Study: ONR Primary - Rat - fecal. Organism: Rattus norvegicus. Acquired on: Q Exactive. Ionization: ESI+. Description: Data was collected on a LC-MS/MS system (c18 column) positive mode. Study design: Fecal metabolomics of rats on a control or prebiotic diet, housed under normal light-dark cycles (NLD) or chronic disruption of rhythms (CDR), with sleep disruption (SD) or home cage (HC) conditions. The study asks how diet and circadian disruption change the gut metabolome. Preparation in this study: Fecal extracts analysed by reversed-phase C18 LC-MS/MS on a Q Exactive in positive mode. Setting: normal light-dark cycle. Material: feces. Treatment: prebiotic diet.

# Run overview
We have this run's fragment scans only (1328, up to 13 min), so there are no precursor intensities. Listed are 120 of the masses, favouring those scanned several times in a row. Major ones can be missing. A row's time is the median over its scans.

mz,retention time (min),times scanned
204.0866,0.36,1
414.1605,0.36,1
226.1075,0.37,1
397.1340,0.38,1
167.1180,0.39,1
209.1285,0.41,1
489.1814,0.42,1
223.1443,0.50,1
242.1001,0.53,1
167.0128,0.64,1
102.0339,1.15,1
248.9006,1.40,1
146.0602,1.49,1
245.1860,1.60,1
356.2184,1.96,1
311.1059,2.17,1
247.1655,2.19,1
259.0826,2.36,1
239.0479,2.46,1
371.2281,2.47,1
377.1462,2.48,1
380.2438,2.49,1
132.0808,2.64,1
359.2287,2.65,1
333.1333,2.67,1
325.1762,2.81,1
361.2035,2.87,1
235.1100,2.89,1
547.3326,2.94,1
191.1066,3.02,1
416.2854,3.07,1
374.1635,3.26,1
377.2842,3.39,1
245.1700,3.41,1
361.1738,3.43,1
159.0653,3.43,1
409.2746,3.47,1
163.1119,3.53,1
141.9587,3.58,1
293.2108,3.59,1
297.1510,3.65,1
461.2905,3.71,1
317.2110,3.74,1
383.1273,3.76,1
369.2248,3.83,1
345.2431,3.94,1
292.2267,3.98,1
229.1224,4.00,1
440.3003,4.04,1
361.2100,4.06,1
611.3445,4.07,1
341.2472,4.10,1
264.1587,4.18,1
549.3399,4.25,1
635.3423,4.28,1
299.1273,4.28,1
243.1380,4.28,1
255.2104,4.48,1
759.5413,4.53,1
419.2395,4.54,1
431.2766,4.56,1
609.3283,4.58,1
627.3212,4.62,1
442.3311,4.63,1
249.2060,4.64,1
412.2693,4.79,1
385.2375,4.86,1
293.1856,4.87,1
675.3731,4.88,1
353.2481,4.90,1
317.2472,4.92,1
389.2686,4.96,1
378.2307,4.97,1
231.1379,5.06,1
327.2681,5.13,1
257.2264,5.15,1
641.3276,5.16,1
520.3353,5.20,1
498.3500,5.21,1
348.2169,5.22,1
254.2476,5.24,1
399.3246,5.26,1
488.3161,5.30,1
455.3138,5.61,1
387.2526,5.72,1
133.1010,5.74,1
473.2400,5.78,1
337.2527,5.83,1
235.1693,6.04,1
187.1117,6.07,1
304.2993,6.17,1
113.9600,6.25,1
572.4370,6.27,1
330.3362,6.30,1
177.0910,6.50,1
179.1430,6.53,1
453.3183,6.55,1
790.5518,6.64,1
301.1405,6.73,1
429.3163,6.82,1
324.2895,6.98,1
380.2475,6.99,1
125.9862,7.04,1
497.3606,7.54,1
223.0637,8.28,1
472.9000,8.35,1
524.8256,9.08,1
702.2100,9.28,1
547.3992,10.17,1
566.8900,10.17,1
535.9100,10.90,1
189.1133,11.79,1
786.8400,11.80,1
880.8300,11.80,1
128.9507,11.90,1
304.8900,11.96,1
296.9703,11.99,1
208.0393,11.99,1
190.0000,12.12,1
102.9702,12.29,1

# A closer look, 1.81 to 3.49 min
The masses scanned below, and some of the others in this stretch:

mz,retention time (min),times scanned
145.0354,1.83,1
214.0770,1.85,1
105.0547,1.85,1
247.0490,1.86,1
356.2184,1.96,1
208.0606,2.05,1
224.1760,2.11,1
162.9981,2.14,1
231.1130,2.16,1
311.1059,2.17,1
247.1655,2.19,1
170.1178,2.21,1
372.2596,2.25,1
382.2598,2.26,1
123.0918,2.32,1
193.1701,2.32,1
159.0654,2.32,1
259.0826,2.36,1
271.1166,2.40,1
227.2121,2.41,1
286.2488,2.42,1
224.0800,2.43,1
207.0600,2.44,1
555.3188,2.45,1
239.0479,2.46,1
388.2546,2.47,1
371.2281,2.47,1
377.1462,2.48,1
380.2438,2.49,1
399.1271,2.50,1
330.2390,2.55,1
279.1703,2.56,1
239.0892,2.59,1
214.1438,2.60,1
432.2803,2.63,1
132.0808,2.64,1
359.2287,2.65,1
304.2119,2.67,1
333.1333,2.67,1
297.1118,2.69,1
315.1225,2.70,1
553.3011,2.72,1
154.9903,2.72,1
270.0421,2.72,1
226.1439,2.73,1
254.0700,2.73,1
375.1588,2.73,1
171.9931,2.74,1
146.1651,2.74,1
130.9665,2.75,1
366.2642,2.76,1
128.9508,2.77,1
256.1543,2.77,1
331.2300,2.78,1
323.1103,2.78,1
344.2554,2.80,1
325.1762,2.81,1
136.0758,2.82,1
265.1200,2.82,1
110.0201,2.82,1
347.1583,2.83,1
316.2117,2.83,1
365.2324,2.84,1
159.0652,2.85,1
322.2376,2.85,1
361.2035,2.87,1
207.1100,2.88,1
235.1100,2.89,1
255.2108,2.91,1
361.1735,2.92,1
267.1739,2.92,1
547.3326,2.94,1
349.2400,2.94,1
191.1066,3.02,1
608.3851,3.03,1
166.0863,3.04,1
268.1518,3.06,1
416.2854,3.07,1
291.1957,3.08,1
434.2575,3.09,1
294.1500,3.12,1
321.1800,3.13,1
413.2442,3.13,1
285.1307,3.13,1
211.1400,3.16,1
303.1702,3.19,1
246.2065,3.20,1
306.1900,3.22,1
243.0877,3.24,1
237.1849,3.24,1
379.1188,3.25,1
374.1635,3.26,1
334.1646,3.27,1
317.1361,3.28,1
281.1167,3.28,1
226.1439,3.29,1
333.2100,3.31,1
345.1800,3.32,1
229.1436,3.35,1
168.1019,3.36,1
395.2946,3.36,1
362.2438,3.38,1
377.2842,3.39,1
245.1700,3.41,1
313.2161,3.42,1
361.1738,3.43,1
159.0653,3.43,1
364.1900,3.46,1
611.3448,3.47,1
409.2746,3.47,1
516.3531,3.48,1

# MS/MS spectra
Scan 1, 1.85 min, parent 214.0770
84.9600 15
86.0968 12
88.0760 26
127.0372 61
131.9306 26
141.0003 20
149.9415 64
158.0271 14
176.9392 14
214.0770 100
Formula: undetermined. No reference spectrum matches.

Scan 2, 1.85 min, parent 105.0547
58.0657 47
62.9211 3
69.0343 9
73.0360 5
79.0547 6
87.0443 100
[M+H]+ of C4H8O3, probably 4-Hydroxybutyric acid, O=C(O)CCCO.
Annotated peaks:
87.0443 = C4H7O2+ loss of H2O
69.0343 = C4H5O+ loss of 2 H2O
Candidates for C4H8O3 [M+H]+, with the chance of each:
4-Hydroxybutyric acid, O=C(O)CCCO 0.75
3-hydroxybutyric acid, CC(O)CC(=O)O 0.05
none of these 0.20

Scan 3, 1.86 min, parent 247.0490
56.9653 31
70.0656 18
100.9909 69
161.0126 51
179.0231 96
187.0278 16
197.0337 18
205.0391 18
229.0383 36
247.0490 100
Reads as calcium adduct ion (CaC8H15O6+).

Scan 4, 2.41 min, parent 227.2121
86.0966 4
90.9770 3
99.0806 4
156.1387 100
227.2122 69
Composition C13H27N2O+; not identified further.
Annotated peaks:
227.2122 = precursor
156.1387 = C9H18NO+ loss of C4H9N
86.0966 = C5H12N+ loss of C8H15NO

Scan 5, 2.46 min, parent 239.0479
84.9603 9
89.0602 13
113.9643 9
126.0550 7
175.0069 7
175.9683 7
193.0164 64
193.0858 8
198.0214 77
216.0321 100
Small ions: 126.0550 C6H8NO2+. Formula: undetermined. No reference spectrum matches.

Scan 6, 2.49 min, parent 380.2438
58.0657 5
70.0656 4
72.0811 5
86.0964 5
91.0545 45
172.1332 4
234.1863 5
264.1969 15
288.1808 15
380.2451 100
Tentative composition C21H34NO5+.
Annotated peaks:
380.2451 = precursor
288.1808 = C14H26NO5+ loss of C7H8
264.1969 = C16H26NO2+ loss of C5H8O3
234.1863 = C15H24NO+ loss of C6H10O4
172.1332 = C9H18NO2+
91.0545 = C7H7+
86.0964 = C5H12N+
72.0811 = C4H10N+
70.0656 = C4H8N+
58.0657 = C3H8N+

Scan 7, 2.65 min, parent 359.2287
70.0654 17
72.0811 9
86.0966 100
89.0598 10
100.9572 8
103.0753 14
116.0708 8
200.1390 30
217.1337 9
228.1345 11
Ion C16H31N4O5+, likely [M+H]+ of C16H30N4O5; structure open.
Annotated peaks:
228.1345 = C10H18N3O3+ loss of C6H13NO2
217.1337 = C13H17N2O+
200.1390 = C9H18N3O2+ loss of C7H13NO3
116.0708 = C5H10NO2+
103.0753 = C5H11O2+
89.0598 = C4H9O2+
86.0966 = C5H12N+
72.0811 = C4H10N+
70.0654 = C4H8N+

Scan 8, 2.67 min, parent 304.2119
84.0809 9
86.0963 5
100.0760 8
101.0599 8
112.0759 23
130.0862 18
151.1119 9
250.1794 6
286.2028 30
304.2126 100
Ion C15H30NO5+, likely [M+H]+ of C15H29NO5; structure open.
Annotated peaks:
304.2126 = precursor
286.2028 = C15H28NO4+ loss of H2O
250.1794 = C15H24NO2+ loss of 3 H2O
151.1119 = C10H15O+
130.0862 = C6H12NO2+ loss of C9H18O3
112.0759 = C6H10NO+ loss of C9H20O4
101.0599 = C5H9O2+
100.0760 = C5H10NO+
86.0963 = C5H12N+
84.0809 = C5H10N+

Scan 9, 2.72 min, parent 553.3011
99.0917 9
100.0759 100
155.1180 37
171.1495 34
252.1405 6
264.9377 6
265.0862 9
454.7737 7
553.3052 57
Small ions: 171.1495 C9H19N2O+, 155.1180 C8H15N2O+, 100.0759 C5H10NO+, 99.0917 C5H11N2+. Formula: undetermined. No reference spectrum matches.

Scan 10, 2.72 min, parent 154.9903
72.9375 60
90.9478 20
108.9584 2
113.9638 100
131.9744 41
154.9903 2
Reads as inorganic or metal-containing ion.

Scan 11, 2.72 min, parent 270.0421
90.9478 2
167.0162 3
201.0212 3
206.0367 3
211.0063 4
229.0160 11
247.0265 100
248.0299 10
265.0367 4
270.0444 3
Reads as metal adduct ion.

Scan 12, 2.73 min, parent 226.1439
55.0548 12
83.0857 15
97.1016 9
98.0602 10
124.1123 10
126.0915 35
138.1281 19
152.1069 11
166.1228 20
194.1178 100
Ion C12H20NO3+, likely [M+H]+ of C12H19NO3; structure open.
Annotated peaks:
194.1178 = C11H16NO2+ loss of CH4O
166.1228 = C10H16NO+ loss of C2H4O2
152.1069 = C9H14NO+ loss of C3H6O2
138.1281 = C9H16N+ loss of C3H4O3
126.0915 = C7H12NO+ loss of C5H8O2
124.1123 = C8H14N+ loss of C4H6O3
98.0602 = C5H8NO+ loss of C7H12O2
97.1016 = C7H13+ loss of C5H7NO3
83.0857 = C6H11+ loss of C6H9NO3
55.0548 = C4H7+ loss of C8H13NO3

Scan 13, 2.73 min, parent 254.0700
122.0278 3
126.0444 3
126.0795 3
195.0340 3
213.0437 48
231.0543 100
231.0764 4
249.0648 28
Reads as metal adduct ion.

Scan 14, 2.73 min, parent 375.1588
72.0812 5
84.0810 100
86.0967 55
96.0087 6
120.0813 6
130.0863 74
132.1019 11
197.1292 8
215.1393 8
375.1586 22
Tentative composition C16H27N2O6S+. Another ion of the same compound would help confirm this.
Annotated peaks:
375.1586 = precursor
215.1393 = C10H19N2O3+ loss of C6H8O3S
197.1292 = C10H17N2O2+ loss of C6H10O4S
132.1019 = C6H14NO2+
130.0863 = C6H12NO2+
120.0813 = C8H10N+
96.0087 = C4H2NO2+
86.0967 = C5H12N+
84.0810 = C5H10N+
72.0812 = C4H10N+

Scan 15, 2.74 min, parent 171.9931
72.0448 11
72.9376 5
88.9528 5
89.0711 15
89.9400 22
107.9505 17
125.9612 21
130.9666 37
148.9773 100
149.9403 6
Reads as inorganic or metal-containing ion.

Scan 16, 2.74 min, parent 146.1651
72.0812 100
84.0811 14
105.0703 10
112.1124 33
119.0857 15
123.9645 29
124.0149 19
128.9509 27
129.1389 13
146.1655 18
[M+H]+ of C7H19N3, probably spermidine, NCCCCNCCCN.

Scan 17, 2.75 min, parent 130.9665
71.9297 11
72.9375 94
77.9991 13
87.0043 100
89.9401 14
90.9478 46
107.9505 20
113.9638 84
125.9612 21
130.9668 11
Reads as inorganic or metal-containing ion.

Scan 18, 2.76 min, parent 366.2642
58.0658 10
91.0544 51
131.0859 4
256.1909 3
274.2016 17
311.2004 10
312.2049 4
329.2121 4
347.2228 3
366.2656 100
Tentative composition C21H36NO4+.
Annotated peaks:
366.2656 = precursor
274.2016 = C14H28NO4+ loss of C7H8
256.1909 = C14H26NO3+ loss of C7H10O
131.0859 = C10H11+
91.0544 = C7H7+
58.0658 = C3H8N+

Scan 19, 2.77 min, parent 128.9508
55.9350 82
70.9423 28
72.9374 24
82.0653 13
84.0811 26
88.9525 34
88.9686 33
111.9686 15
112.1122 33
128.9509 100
Reads as inorganic or metal-containing ion.

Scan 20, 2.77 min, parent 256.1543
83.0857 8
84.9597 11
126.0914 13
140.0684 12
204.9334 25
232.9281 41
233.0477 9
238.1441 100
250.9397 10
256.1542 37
Tentative composition C13H22NO4+.
Annotated peaks:
256.1542 = precursor
238.1441 = C13H20NO3+ loss of H2O
126.0914 = C7H12NO+ loss of C6H10O3
83.0857 = C6H11+ loss of C7H11NO4

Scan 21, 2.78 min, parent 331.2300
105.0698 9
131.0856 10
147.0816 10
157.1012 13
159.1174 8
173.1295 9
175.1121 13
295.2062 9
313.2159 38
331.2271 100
Small ions: 131.0856 C10H11+, 105.0698 C8H9+. Formula: undetermined. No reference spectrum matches.

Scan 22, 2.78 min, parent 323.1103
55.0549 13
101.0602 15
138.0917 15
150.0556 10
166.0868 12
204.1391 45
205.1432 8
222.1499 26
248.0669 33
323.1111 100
Tentative composition C14H20NaO7+. Another ion of the same compound would help confirm this.

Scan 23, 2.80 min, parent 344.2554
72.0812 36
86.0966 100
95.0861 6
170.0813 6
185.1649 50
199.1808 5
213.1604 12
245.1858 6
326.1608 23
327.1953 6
Ion C17H34N3O4+, likely [M+H]+ of C17H33N3O4; structure open. Likely class: Polypeptides.
Annotated peaks:
245.1858 = C12H25N2O3+ loss of C5H9NO
213.1604 = C11H21N2O2+ loss of C6H13NO2
199.1808 = C11H23N2O+ loss of C6H11NO3
185.1649 = C10H21N2O+ loss of C7H13NO3
170.0813 = C8H12NO3+ loss of C9H22N2O
95.0861 = C7H11+
86.0966 = C5H12N+
72.0812 = C4H10N+
Candidates for C17H33N3O4 [M+H]+, with the chance of each:
Val-Ile-Ile, CCC(C)C(NC(=O)C(NC(=O)C(N)C(C)C)C(C)CC)C(=O)O 0.06
Val-Ile-Leu, CCC(C)C(NC(=O)C(N)C(C)C)C(=O)NC(CC(C)C)C(=O)O 0.04
Val-Leu-Ile, CCC(C)C(NC(=O)C(CC(C)C)NC(=O)C(N)C(C)C)C(=O)O 0.03
none of these 0.87

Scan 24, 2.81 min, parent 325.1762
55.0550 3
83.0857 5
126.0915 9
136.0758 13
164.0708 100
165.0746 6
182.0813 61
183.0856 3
Tentative composition C16H25N2O5+. The call may need more than this one scan.
Annotated peaks:
182.0813 = C9H12NO3+ loss of C7H13NO2
164.0708 = C9H10NO2+ loss of C7H15NO3
136.0758 = C8H10NO+ loss of C8H15NO4
126.0915 = C7H12NO+ loss of C9H13NO4
83.0857 = C6H11+

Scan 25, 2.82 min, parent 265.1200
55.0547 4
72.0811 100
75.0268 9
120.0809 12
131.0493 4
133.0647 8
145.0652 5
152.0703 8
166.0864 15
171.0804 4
Small ions: 120.0809 C8H10N+, 72.0811 C4H10N+. Formula: undetermined. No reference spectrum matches.

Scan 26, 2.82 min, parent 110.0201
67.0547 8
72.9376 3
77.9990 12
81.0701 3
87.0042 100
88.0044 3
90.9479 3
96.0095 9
Reads as inorganic or metal-containing ion. This scan alone may not settle the call.

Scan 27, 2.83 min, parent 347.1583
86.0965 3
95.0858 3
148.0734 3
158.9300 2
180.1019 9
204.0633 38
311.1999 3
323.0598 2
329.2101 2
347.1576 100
Small ions: 95.0858 C7H11+, 86.0965 C5H12N+. Formula: undetermined. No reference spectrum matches.

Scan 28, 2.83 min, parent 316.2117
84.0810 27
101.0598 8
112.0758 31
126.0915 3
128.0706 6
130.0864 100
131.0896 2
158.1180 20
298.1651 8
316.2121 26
Ion C16H30NO5+, likely [M+H]+ of C16H29NO5; structure open.
Annotated peaks:
316.2121 = precursor
158.1180 = C8H16NO2+ loss of C8H14O3
130.0864 = C6H12NO2+ loss of C10H18O3
128.0706 = C6H10NO2+ loss of C10H20O3
112.0758 = C6H10NO+
101.0598 = C5H9O2+
84.0810 = C5H10N+

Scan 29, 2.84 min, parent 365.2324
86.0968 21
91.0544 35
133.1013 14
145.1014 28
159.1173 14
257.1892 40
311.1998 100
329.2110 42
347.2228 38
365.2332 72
Precursor loses H2O to 347.2228, 2 H2O to 329.2110. Small ions: 159.1173 C12H15+, 145.1014 C11H13+, 133.1013 C10H13+, 91.0544 C7H7+, 86.0968 C5H12N+. Often a marker: 91.0544 (benzyl or tropylium), 86.0968 (leucine or isoleucine immonium); isomers are possible. Formula: undetermined. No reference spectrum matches.

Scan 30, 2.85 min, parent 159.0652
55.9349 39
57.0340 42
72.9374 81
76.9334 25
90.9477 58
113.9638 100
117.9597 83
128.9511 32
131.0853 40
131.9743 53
Tentative composition C7H11O4+. This scan alone may not settle the call. Some main peaks are unassigned, so the spectrum may be mixed.

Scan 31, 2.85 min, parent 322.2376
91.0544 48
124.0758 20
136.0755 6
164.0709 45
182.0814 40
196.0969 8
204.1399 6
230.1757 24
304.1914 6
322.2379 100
Ion C19H32NO3+, likely [M]+ of C19H32NO3; structure open.
Annotated peaks:
322.2379 = precursor
230.1757 = C12H24NO3+ loss of C7H8
196.0969 = C10H14NO3+ loss of C9H18
182.0814 = C9H12NO3+ loss of C10H20
164.0709 = C9H10NO2+ loss of C10H22O
136.0755 = C8H10NO+ loss of C11H22O2
124.0758 = C7H10NO+ loss of C12H22O2
91.0544 = C7H7+
Candidates for C19H32NO3 [M]+, with the chance of each:
C[N+](C)(CCCCCCCCC(O)C(=O)O)Cc1ccccc1 (in silico) 0.20
none of these 0.80

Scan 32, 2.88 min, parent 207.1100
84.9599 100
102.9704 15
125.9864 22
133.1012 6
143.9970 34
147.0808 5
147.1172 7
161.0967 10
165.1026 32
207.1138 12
Ion C11H15N2O2+, likely [M+H]+ of C11H14N2O2; structure open. Some main peaks are unassigned, so the spectrum may be mixed.

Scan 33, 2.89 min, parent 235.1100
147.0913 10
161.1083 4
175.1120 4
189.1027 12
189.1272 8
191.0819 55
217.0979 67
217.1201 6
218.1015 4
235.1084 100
Ion C12H15N2O3+, likely [M+H]+ of C12H14N2O3; structure open.
Annotated peaks:
235.1084 = precursor
217.0979 = C12H13N2O2+ loss of H2O
191.0819 = C10H11N2O2+ loss of C2H4O
189.1027 = C11H13N2O+ loss of CH2O2
161.1083 = C10H13N2+ loss of C2H2O3
147.0913 = C9H11N2+ loss of C3H4O3

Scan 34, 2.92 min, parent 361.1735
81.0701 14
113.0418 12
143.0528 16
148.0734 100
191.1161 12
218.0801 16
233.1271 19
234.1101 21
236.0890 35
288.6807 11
Small ions: 81.0701 C6H9+. Formula: undetermined. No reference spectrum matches.

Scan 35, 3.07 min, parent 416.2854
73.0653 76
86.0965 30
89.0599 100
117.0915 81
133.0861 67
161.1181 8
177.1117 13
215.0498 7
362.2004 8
Composition C18H42NO9+; not identified further. Likely class: Organooxygen compounds.
Annotated peaks:
177.1117 = C8H17O4+
161.1181 = C8H17O3+
133.0861 = C6H13O3+
117.0915 = C6H13O2+
89.0599 = C4H9O2+
73.0653 = C4H9O+

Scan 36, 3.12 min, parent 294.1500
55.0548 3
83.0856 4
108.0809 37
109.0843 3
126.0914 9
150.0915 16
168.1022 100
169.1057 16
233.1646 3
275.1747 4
Small ions: 150.0915 C9H12NO+, 126.0914 C7H12NO+, 108.0809 C7H10N+. Tentative formulas, best first: C19H20NO2+, score 0.38. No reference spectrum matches.

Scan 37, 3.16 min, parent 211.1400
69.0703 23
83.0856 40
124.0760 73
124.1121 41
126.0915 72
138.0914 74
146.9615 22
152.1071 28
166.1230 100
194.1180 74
Small ions: 83.0856 C6H11+. Formula: undetermined. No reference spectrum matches.

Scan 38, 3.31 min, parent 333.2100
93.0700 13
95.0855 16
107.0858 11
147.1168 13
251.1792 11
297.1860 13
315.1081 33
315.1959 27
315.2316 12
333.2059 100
Small ions: 147.1168 C11H15+, 107.0858 C8H11+, 95.0855 C7H11+, 93.0700 C7H9+. Formula: undetermined. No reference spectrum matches.

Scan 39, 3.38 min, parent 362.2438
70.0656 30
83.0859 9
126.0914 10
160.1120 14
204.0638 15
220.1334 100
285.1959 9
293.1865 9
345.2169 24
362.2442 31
Level 4: C20H31N3O3 | [M+H]+.
Annotated peaks:
362.2442 = precursor
345.2169 = C20H29N2O3+ loss of NH3
293.1865 = C16H25N2O3+ loss of C4H7N
285.1959 = C18H25N2O+ loss of C2H7NO2
220.1334 = C13H18NO2+ loss of C7H14N2O
160.1120 = C11H14N+
126.0914 = C7H12NO+
83.0859 = C6H11+
70.0656 = C4H8N+

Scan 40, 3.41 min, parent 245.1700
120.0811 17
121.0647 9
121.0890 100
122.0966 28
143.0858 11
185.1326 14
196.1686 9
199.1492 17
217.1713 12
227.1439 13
Formula: undetermined. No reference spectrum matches.

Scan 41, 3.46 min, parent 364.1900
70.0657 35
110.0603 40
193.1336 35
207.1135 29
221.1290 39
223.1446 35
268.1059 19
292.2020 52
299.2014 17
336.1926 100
Small ions: 110.0603 C6H8NO+, 70.0657 C4H8N+. Often a marker: 70.0657 (proline immonium); isomers are possible. Formula: undetermined. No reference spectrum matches.

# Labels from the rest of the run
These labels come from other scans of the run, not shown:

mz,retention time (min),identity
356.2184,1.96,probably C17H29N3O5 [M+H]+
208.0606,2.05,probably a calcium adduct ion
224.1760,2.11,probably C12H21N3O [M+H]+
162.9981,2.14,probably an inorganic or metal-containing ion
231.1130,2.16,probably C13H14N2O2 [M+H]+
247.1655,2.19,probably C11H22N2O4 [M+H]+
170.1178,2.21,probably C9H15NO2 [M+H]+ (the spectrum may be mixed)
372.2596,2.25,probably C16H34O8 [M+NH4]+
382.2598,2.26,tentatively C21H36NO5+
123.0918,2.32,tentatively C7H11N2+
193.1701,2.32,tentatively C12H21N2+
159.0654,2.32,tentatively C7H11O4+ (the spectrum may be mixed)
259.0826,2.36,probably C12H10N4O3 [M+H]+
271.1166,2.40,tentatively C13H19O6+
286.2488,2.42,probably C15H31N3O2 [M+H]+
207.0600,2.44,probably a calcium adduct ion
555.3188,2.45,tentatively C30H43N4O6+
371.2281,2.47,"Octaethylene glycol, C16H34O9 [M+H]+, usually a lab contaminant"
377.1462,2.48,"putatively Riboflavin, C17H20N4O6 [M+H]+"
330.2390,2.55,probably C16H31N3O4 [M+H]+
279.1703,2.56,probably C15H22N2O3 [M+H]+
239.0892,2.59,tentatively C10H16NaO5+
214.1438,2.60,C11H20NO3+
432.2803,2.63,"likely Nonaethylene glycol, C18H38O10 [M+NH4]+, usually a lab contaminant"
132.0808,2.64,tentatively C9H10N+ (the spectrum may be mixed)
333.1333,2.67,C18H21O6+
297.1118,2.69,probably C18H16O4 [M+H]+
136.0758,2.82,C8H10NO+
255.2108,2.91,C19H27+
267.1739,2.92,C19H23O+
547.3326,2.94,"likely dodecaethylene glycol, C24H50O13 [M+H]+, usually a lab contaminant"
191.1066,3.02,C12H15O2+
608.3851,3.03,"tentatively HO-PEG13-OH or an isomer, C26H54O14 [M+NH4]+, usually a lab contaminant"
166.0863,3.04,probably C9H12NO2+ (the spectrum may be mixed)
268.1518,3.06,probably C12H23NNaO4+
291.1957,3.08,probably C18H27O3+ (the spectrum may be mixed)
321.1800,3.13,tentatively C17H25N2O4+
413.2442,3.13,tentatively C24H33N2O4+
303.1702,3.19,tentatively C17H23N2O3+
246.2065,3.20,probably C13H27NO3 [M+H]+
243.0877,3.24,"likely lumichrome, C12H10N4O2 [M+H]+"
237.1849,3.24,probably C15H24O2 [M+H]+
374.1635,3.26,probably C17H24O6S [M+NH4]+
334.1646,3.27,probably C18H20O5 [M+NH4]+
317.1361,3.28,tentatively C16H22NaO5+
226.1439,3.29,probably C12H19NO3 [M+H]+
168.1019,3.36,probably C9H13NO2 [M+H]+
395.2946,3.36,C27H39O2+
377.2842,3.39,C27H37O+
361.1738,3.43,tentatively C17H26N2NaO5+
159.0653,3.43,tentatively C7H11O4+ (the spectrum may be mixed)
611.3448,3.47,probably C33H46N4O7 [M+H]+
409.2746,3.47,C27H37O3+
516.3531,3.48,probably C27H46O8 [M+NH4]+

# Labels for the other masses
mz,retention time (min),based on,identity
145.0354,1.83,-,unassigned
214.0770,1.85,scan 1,unassigned
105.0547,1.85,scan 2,"likely 4-Hydroxybutyric acid, C4H8O3 [M+H]+"
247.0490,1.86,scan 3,probably a calcium adduct ion
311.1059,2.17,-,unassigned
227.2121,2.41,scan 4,C13H27N2O+
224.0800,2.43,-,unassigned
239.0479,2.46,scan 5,unassigned
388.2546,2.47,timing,"probably [M+NH4]+ of the molecule that gives 371.2281 (Octaethylene glycol), usually a lab contaminant"
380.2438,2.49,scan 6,tentatively C21H34NO5+
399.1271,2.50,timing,probably [M+Na]+ of the molecule that gives 377.1462 (putatively Riboflavin)
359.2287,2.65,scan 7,probably C16H30N4O5 [M+H]+
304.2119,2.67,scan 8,probably C15H29NO5 [M+H]+
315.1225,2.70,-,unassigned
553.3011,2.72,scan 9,unassigned
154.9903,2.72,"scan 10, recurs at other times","probably an inorganic or metal-containing ion (perhaps background, or a peak's tail)"
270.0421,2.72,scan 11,probably a metal adduct ion
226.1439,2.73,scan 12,probably C12H19NO3 [M+H]+
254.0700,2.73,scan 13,probably a metal adduct ion
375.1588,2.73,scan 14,tentatively C16H27N2O6S+
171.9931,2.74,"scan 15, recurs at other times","probably an inorganic or metal-containing ion (perhaps background, or a peak's tail)"
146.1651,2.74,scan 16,"likely spermidine, C7H19N3 [M+H]+"
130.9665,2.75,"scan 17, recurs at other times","probably an inorganic or metal-containing ion (perhaps background, or a peak's tail)"
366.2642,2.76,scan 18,tentatively C21H36NO4+
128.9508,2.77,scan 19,probably an inorganic or metal-containing ion
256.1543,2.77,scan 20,tentatively C13H22NO4+
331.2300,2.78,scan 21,unassigned
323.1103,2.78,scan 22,tentatively C14H20NaO7+
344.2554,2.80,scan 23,probably C17H33N3O4 [M+H]+
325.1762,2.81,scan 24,tentatively C16H25N2O5+
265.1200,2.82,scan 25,unassigned
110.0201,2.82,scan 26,probably an inorganic or metal-containing ion
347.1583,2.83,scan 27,unassigned
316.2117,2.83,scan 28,probably C16H29NO5 [M+H]+
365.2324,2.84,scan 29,unassigned
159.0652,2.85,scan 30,tentatively C7H11O4+ (the spectrum may be mixed)
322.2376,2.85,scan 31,probably C19H32NO3 [M]+
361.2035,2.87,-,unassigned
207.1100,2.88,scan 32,probably C11H14N2O2 [M+H]+ (the spectrum may be mixed)
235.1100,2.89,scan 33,probably C12H14N2O3 [M+H]+
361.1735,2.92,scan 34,unassigned
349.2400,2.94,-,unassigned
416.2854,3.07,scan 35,C18H42NO9+
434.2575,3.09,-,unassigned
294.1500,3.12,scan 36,unassigned
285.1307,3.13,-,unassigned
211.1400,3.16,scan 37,unassigned
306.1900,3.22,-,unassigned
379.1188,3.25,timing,probably [M+Na]+ of the molecule that gives 374.1635 (C17H24O6S)
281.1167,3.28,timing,probably [M+H-2H2O]+ of the molecule that gives 334.1646 (C18H20O5)
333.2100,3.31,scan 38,unassigned
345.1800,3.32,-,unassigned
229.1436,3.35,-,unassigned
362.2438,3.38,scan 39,probably C20H31N3O3 [M+H]+
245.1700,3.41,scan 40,unassigned
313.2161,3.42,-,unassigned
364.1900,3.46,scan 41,unassigned

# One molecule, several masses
- At 2.47 min, 2 masses probably come from one molecule, Octaethylene glycol (C16H34O9), usually a lab contaminant: 371.2281 [M+H]+ and 388.2546 [M+NH4]+.
- At 2.48 min, 2 masses probably come from one molecule, putatively Riboflavin (C17H20N4O6): 377.1462 [M+H]+ and 399.1271 [M+Na]+.
- At 3.26 min, 2 masses probably come from one molecule, C17H24O6S: 374.1635 [M+NH4]+ and 379.1188 [M+Na]+.
- At 3.27 min, 2 masses probably come from one molecule, C18H20O5: 334.1646 [M+NH4]+ and 281.1167 [M+H-2H2O]+.